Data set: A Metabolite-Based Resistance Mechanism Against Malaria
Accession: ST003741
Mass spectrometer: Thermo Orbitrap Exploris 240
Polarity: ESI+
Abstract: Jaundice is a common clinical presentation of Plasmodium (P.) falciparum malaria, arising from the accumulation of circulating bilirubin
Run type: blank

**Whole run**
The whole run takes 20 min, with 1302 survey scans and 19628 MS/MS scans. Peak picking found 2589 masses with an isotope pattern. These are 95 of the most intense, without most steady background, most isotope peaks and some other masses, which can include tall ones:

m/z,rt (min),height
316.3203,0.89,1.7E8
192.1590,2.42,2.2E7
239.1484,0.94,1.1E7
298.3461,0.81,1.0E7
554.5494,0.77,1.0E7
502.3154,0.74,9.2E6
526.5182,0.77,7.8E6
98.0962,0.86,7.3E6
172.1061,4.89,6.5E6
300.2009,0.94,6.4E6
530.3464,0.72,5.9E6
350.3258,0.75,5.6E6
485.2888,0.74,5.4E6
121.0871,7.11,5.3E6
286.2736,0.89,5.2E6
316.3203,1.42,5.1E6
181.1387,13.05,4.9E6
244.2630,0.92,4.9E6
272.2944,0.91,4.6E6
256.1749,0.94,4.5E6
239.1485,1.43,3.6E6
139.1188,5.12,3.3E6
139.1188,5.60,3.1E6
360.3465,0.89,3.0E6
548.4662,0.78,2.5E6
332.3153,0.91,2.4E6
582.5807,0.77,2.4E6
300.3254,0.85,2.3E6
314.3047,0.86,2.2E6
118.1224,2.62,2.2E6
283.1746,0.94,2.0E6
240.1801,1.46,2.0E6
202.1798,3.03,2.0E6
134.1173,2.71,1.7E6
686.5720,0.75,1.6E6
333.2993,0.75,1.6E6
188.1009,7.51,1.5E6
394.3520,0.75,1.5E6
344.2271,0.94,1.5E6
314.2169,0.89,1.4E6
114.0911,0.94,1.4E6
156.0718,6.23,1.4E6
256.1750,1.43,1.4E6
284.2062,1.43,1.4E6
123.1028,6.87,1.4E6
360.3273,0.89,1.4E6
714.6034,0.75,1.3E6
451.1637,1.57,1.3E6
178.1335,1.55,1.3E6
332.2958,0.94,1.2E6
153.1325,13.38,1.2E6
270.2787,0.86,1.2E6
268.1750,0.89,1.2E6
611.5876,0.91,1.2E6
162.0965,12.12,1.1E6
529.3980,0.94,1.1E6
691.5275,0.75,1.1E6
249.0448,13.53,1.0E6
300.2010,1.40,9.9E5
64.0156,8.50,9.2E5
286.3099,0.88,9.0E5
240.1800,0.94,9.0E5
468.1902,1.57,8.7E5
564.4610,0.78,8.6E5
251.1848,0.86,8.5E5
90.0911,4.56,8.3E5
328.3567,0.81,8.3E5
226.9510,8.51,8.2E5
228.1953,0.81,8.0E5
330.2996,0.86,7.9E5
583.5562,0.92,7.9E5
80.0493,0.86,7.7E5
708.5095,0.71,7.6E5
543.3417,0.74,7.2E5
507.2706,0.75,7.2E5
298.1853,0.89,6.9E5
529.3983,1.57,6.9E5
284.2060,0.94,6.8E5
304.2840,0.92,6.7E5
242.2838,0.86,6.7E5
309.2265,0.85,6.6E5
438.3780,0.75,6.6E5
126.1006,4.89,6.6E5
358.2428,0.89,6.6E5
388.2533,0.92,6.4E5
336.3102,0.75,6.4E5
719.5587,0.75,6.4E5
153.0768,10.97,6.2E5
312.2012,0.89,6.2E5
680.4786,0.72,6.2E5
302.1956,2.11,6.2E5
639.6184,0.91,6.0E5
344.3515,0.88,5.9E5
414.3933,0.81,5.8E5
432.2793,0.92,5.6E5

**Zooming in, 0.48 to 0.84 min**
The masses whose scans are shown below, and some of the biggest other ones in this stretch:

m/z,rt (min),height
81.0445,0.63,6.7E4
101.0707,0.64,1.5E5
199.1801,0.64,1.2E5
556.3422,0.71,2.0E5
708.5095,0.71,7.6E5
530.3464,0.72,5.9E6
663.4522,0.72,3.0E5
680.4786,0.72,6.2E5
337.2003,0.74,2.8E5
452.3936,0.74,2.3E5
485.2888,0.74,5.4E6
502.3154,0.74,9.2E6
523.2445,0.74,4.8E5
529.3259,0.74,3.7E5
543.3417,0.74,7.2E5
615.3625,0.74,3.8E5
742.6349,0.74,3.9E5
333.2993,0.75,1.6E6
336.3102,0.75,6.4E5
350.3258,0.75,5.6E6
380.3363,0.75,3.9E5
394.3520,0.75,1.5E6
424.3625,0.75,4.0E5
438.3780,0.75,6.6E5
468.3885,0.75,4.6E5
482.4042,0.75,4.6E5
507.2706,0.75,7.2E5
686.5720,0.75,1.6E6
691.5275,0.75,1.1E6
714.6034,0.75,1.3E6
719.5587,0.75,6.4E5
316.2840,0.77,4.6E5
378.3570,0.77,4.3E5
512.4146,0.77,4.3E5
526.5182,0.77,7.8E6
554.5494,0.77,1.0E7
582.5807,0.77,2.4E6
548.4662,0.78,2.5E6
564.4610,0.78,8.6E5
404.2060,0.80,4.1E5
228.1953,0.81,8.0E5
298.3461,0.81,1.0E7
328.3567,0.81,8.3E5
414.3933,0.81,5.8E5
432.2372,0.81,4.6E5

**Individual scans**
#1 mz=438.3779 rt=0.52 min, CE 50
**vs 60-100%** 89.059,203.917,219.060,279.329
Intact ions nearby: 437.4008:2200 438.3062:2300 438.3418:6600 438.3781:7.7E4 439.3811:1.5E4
Ion formula probably C23H52NO6+. This scan alone may not settle the call. Some main peaks are unassigned, so the spectrum may be mixed.

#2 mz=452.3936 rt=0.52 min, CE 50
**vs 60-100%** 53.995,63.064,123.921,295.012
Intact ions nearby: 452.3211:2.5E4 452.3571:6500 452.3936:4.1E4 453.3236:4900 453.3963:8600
Ion formula probably C24H54NO6+. This scan alone may not settle the call. Some main peaks are unassigned, so the spectrum may be mixed.

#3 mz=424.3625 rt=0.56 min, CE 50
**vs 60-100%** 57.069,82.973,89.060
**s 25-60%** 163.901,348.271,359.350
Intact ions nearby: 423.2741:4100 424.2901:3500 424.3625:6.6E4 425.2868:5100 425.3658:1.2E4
Tentatively Laureth-5, CCCCCCCCCCCCOCCOCCOCCOCCOCCO or a related isomer (C22H46O6, [M+NH4]+).

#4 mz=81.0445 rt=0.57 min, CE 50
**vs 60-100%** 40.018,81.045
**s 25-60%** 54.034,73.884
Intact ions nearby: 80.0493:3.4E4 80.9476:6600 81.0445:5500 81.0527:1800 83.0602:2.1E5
The ion is C4H5N2+.
Peak assignments:
  40.018: C2H2N+ loss of C2H3N
  54.034: C3H4N+ loss of HCN
  81.045: precursor

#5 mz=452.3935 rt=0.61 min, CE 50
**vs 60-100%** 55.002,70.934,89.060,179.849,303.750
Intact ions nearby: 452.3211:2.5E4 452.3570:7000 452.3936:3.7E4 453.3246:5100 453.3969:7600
The ion is C24H54NO6+. This scan alone may not settle the call. Some main peaks are unassigned, so the spectrum may be mixed.

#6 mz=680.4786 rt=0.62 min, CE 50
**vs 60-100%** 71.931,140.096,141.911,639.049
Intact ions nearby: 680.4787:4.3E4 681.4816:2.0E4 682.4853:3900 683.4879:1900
Ion formula probably C42H67NO4P+. This ion alone may not settle the call. Some main peaks are unassigned, so the spectrum may be mixed.

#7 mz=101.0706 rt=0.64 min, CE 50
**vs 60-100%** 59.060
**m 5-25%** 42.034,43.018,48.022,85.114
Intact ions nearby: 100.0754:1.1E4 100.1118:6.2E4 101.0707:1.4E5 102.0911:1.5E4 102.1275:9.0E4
C4H9N2O+; most likely C4H8N2O as [M+H]+. No structure assigned.
Peak assignments:
  42.034: C2H4N+ loss of C2H5NO
  43.018: C2H3O+ loss of C2H6N2
  59.060: C2H7N2+ loss of C2H2O

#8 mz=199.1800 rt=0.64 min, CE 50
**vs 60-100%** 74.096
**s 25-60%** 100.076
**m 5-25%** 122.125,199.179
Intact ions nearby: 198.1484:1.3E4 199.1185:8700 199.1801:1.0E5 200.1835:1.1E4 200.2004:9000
C11H23N2O+; most likely C11H22N2O as [M+H]+. No structure assigned.
Possible structures for C11H22N2O [M+H]+ (probability):
  0.30 3-cyclohexyl-1,1-diethylurea, CCN(CC)C(=O)NC1CCCCC1
  0.70 not listed
Peak assignments:
  74.096: C4H12N+
  100.076: C5H10NO+ loss of C6H13N
  199.179: precursor

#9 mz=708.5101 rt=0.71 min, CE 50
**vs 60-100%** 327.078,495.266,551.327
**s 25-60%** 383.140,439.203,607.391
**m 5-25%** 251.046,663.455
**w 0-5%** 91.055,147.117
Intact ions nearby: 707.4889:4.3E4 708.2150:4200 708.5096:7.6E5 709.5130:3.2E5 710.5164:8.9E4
Tentative formulas, best first: C44H71NO4P+, score 0.30. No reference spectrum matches.

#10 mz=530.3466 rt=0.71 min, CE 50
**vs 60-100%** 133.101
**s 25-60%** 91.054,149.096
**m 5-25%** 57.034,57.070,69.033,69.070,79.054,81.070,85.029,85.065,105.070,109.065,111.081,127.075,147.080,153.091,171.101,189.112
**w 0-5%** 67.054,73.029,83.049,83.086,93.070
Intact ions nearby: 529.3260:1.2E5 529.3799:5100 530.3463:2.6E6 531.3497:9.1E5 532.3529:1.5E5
The ion is C31H48NO6+.
Peak assignments:
  57.034: C3H5O+
  57.070: C4H9+
  69.033: C4H5O+
  69.070: C5H9+
  79.054: C6H7+
  81.070: C6H9+
  83.049: C5H7O+
  85.029: C4H5O2+
  85.065: C5H9O+
  91.054: C7H7+
  93.070: C7H9+
  105.070: C8H9+
  109.065: C7H9O+
  111.081: C7H11O+
  127.075: C7H11O2+
  133.101: C10H13+
  147.080: C10H11O+
  149.096: C10H13O+
  153.091: C9H13O2+
  171.101: C9H15O3+
  189.112: C9H17O4+

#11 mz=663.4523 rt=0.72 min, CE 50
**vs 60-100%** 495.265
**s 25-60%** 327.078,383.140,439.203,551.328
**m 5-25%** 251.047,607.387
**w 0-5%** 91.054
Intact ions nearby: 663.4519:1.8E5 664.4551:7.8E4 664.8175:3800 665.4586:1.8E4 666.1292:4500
Likely Tris(2,4-di-tert-butylphenyl)phosphate, CC(C)(C)c1ccc(OP(=O)(Oc2ccc(C(C)(C)C)cc2C(C)(C)C)Oc2ccc(C(C)(C)C)cc2C(C)(C)C)c(C(C)(C)C)c1 or a close isomer (C42H63O4P, [M+H]+).
Possible structures for C42H63O4P [M+H]+ (probability):
  0.46 Tris(2,4-di-tert-butylphenyl)phosphate, CC(C)(C)c1ccc(OP(=O)(Oc2ccc(C(C)(C)C)cc2C(C)(C)C)Oc2ccc(C(C)(C)C)cc2C(C)(C)C)c(C(C)(C)C)c1
  0.05 tris(3,5-ditert-butylphenyl) phosphate, CC(C)(C)c1cc(OP(=O)(Oc2cc(C(C)(C)C)cc(C(C)(C)C)c2)Oc2cc(C(C)(C)C)cc(C(C)(C)C)c2)cc(C(C)(C)C)c1
  0.05 tris[2-(2,4,4-trimethylpentan-2-yl)phenyl] phosphate, CC(C)(C)CC(C)(C)c1ccccc1OP(=O)(Oc1ccccc1C(C)(C)CC(C)(C)C)Oc1ccccc1C(C)(C)CC(C)(C)C
  0.44 not listed
Peak assignments:
  91.054: C7H7+
  251.047: C12H12O4P+
  327.078: C18H16O4P+
  383.140: C22H24O4P+
  439.203: C26H32O4P+
  495.265: C30H40O4P+
  551.328: C34H48O4P+

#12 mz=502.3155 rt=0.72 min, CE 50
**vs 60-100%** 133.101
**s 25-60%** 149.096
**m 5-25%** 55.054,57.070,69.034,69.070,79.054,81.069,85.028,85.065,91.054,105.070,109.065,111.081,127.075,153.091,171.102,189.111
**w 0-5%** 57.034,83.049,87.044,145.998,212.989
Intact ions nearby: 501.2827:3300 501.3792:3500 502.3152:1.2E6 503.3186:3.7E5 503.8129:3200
[M+NH4]+ of C29H40O6, probably CCCc1ccc(C2OC(C(O)CO)C3OC(c4ccc(CCC)cc4)OC(CCC)C3O2)cc1.
Possible structures for C29H40O6 [M+NH4]+ (probability):
  0.79 CCCc1ccc(C2OC(C(O)CO)C3OC(c4ccc(CCC)cc4)OC(CCC)C3O2)cc1
  0.21 not listed
Peak assignments:
  55.054: C4H7+
  57.034: C3H5O+
  57.070: C4H9+
  69.034: C4H5O+
  69.070: C5H9+
  79.054: C6H7+
  81.069: C6H9+
  83.049: C5H7O+
  85.028: C4H5O2+
  85.065: C5H9O+
  87.044: C4H7O2+
  91.054: C7H7+ benzyl/tropylium
  105.070: C8H9+
  109.065: C7H9O+
  111.081: C7H11O+
  127.075: C7H11O2+
  133.101: C10H13+
  149.096: C10H13O+
  153.091: C9H13O2+
  171.102: C9H15O3+
  189.111: C9H17O4+

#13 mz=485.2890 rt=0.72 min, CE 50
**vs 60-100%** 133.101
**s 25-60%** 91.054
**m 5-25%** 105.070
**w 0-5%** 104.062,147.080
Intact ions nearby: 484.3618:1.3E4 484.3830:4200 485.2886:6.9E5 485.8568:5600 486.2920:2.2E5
Appears at about the same time as scan 12, and the two masses fit one molecule, C29H40O6, as [M+NH4]+ there and [M+H]+ here. Level 3: C29H40O6 | [M+H]+ | C1(c2ccc(CCC)cc2)OC(CCC)C2OC(c3ccc(CCC)cc3)OC(C(O)CO)C2O1 or isomer.
Peak assignments:
  91.054: C7H7+
  105.070: C8H9+
  133.101: C10H13+
  147.080: C10H11O+

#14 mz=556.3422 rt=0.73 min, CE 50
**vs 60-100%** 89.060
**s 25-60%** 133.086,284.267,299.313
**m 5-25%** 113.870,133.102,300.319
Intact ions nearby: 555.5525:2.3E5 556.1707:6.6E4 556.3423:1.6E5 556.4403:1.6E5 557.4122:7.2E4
No confident formula. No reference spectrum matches. The spectrum may be mixed.

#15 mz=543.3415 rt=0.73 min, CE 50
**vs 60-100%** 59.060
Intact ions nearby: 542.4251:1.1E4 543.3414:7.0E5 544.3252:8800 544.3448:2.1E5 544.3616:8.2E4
The ion is C31H47N2O6+. This ion alone may not settle the call.
Peak assignments:
  59.060: C2H7N2+

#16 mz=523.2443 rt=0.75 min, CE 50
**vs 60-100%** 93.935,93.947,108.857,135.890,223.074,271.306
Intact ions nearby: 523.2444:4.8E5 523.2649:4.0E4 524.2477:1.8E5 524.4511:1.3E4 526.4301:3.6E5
Comes out with scan 12, and together they fit one molecule, C29H40O6, as [M+NH4]+ there and [M+K]+ here. That would make the ion C29H40KO6+.

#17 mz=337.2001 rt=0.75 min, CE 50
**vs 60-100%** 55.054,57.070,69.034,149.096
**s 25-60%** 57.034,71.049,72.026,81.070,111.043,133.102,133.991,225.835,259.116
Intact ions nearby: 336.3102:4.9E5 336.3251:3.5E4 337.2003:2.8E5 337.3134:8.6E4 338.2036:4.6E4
Ion formula probably C19H29O5+. The call may need more than this one scan.
Peak assignments:
  55.054: C4H7+
  57.034: C3H5O+
  57.070: C4H9+
  69.034: C4H5O+
  71.049: C4H7O+
  81.070: C6H9+
  149.096: C10H13O+

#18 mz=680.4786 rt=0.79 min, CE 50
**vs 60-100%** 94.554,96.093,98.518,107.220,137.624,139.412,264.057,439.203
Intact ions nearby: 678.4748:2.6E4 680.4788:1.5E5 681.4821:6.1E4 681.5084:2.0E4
Appears at about the same time as scan 11, and the two masses fit one molecule, C42H63O4P, as [M+H]+ there and [M+NH4]+ here. So this ion is probably C42H67NO4P+.

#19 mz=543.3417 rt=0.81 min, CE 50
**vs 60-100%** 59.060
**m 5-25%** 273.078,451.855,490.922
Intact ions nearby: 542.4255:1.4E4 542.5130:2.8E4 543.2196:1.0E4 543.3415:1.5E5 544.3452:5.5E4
The ion is C31H47N2O6+. This ion alone may not settle the call.
Peak assignments:
  59.060: C2H7N2+
  273.078: C18H11NO2+•

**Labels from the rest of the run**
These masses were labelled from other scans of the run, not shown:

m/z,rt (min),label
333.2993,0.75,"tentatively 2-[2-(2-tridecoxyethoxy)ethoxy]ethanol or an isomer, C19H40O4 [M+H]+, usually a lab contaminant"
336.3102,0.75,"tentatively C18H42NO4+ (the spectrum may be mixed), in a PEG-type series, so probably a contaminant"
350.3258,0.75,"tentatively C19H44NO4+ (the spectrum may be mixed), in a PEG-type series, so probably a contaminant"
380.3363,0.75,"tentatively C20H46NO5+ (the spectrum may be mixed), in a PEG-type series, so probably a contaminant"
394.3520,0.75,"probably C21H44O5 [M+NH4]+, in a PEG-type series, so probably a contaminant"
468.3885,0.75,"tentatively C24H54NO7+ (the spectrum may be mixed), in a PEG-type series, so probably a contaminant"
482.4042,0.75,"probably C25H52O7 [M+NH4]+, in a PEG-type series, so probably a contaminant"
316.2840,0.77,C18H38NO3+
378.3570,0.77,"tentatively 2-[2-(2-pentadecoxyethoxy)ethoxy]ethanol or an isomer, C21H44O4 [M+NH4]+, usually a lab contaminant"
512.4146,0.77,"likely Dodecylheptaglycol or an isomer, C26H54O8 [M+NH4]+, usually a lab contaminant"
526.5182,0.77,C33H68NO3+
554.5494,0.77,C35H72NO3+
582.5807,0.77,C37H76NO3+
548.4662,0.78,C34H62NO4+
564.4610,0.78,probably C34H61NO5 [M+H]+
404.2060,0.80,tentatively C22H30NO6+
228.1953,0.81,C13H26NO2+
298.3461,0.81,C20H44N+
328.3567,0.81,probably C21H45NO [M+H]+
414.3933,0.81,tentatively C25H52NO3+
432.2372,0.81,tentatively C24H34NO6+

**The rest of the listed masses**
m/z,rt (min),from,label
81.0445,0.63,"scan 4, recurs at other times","C4H5N2+ (perhaps background, or a peak's tail)"
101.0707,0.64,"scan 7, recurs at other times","probably C4H8N2O [M+H]+ (perhaps background, or a peak's tail)"
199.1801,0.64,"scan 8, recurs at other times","probably C11H22N2O [M+H]+ (perhaps background, or a peak's tail)"
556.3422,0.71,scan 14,unknown
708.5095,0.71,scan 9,unknown
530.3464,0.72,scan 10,C31H48NO6+
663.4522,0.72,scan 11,"likely Tris(2,4-di-tert-butylphenyl)phosphate or an isomer, C42H63O4P [M+H]+, usually a lab contaminant"
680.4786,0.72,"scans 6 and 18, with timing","probably [M+NH4]+ of the molecule that gives 663.4522 (likely Tris(2,4-di-tert-butylphenyl)phosphate or an isomer), usually a lab contaminant"
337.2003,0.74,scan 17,tentatively C19H29O5+
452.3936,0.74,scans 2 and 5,"tentatively C24H54NO6+ (the spectrum may be mixed), in a PEG-type series, so probably a contaminant"
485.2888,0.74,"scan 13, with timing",probably [M+H]+ of the molecule that gives 502.3154 (C29H40O6)
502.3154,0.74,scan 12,"likely CCCc1ccc(C2OC(C(O)CO)C3OC(c4ccc(CCC)cc4)OC(CCC)C3O2)cc1, C29H40O6 [M+NH4]+"
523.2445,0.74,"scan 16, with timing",probably [M+K]+ of the molecule that gives 502.3154 (C29H40O6)
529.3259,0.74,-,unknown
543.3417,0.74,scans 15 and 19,probably C31H47N2O6+
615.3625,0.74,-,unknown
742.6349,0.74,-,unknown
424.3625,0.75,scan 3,"tentatively Laureth-5 or an isomer, C22H46O6 [M+NH4]+, usually a lab contaminant"
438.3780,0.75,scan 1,"tentatively C23H52NO6+ (the spectrum may be mixed), in a PEG-type series, so probably a contaminant"
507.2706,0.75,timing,probably [M+Na]+ of the molecule that gives 502.3154 (C29H40O6)
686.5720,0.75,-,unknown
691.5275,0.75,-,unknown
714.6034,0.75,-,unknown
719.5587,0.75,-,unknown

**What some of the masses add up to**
- At 0.72 min, 2 masses probably come from one molecule, likely Tris(2,4-di-tert-butylphenyl)phosphate or an isomer (C42H63O4P), usually a lab contaminant: 663.4522 [M+H]+ and 680.4786 [M+NH4]+.
- At 0.74 min, 4 masses probably come from one molecule, likely CCCc1ccc(C2OC(C(O)CO)C3OC(c4ccc(CCC)cc4)OC(CCC)C3O2)cc1 (C29H40O6): 502.3154 [M+NH4]+, 485.2888 [M+H]+, 507.2706 [M+Na]+ and 523.2445 [M+K]+.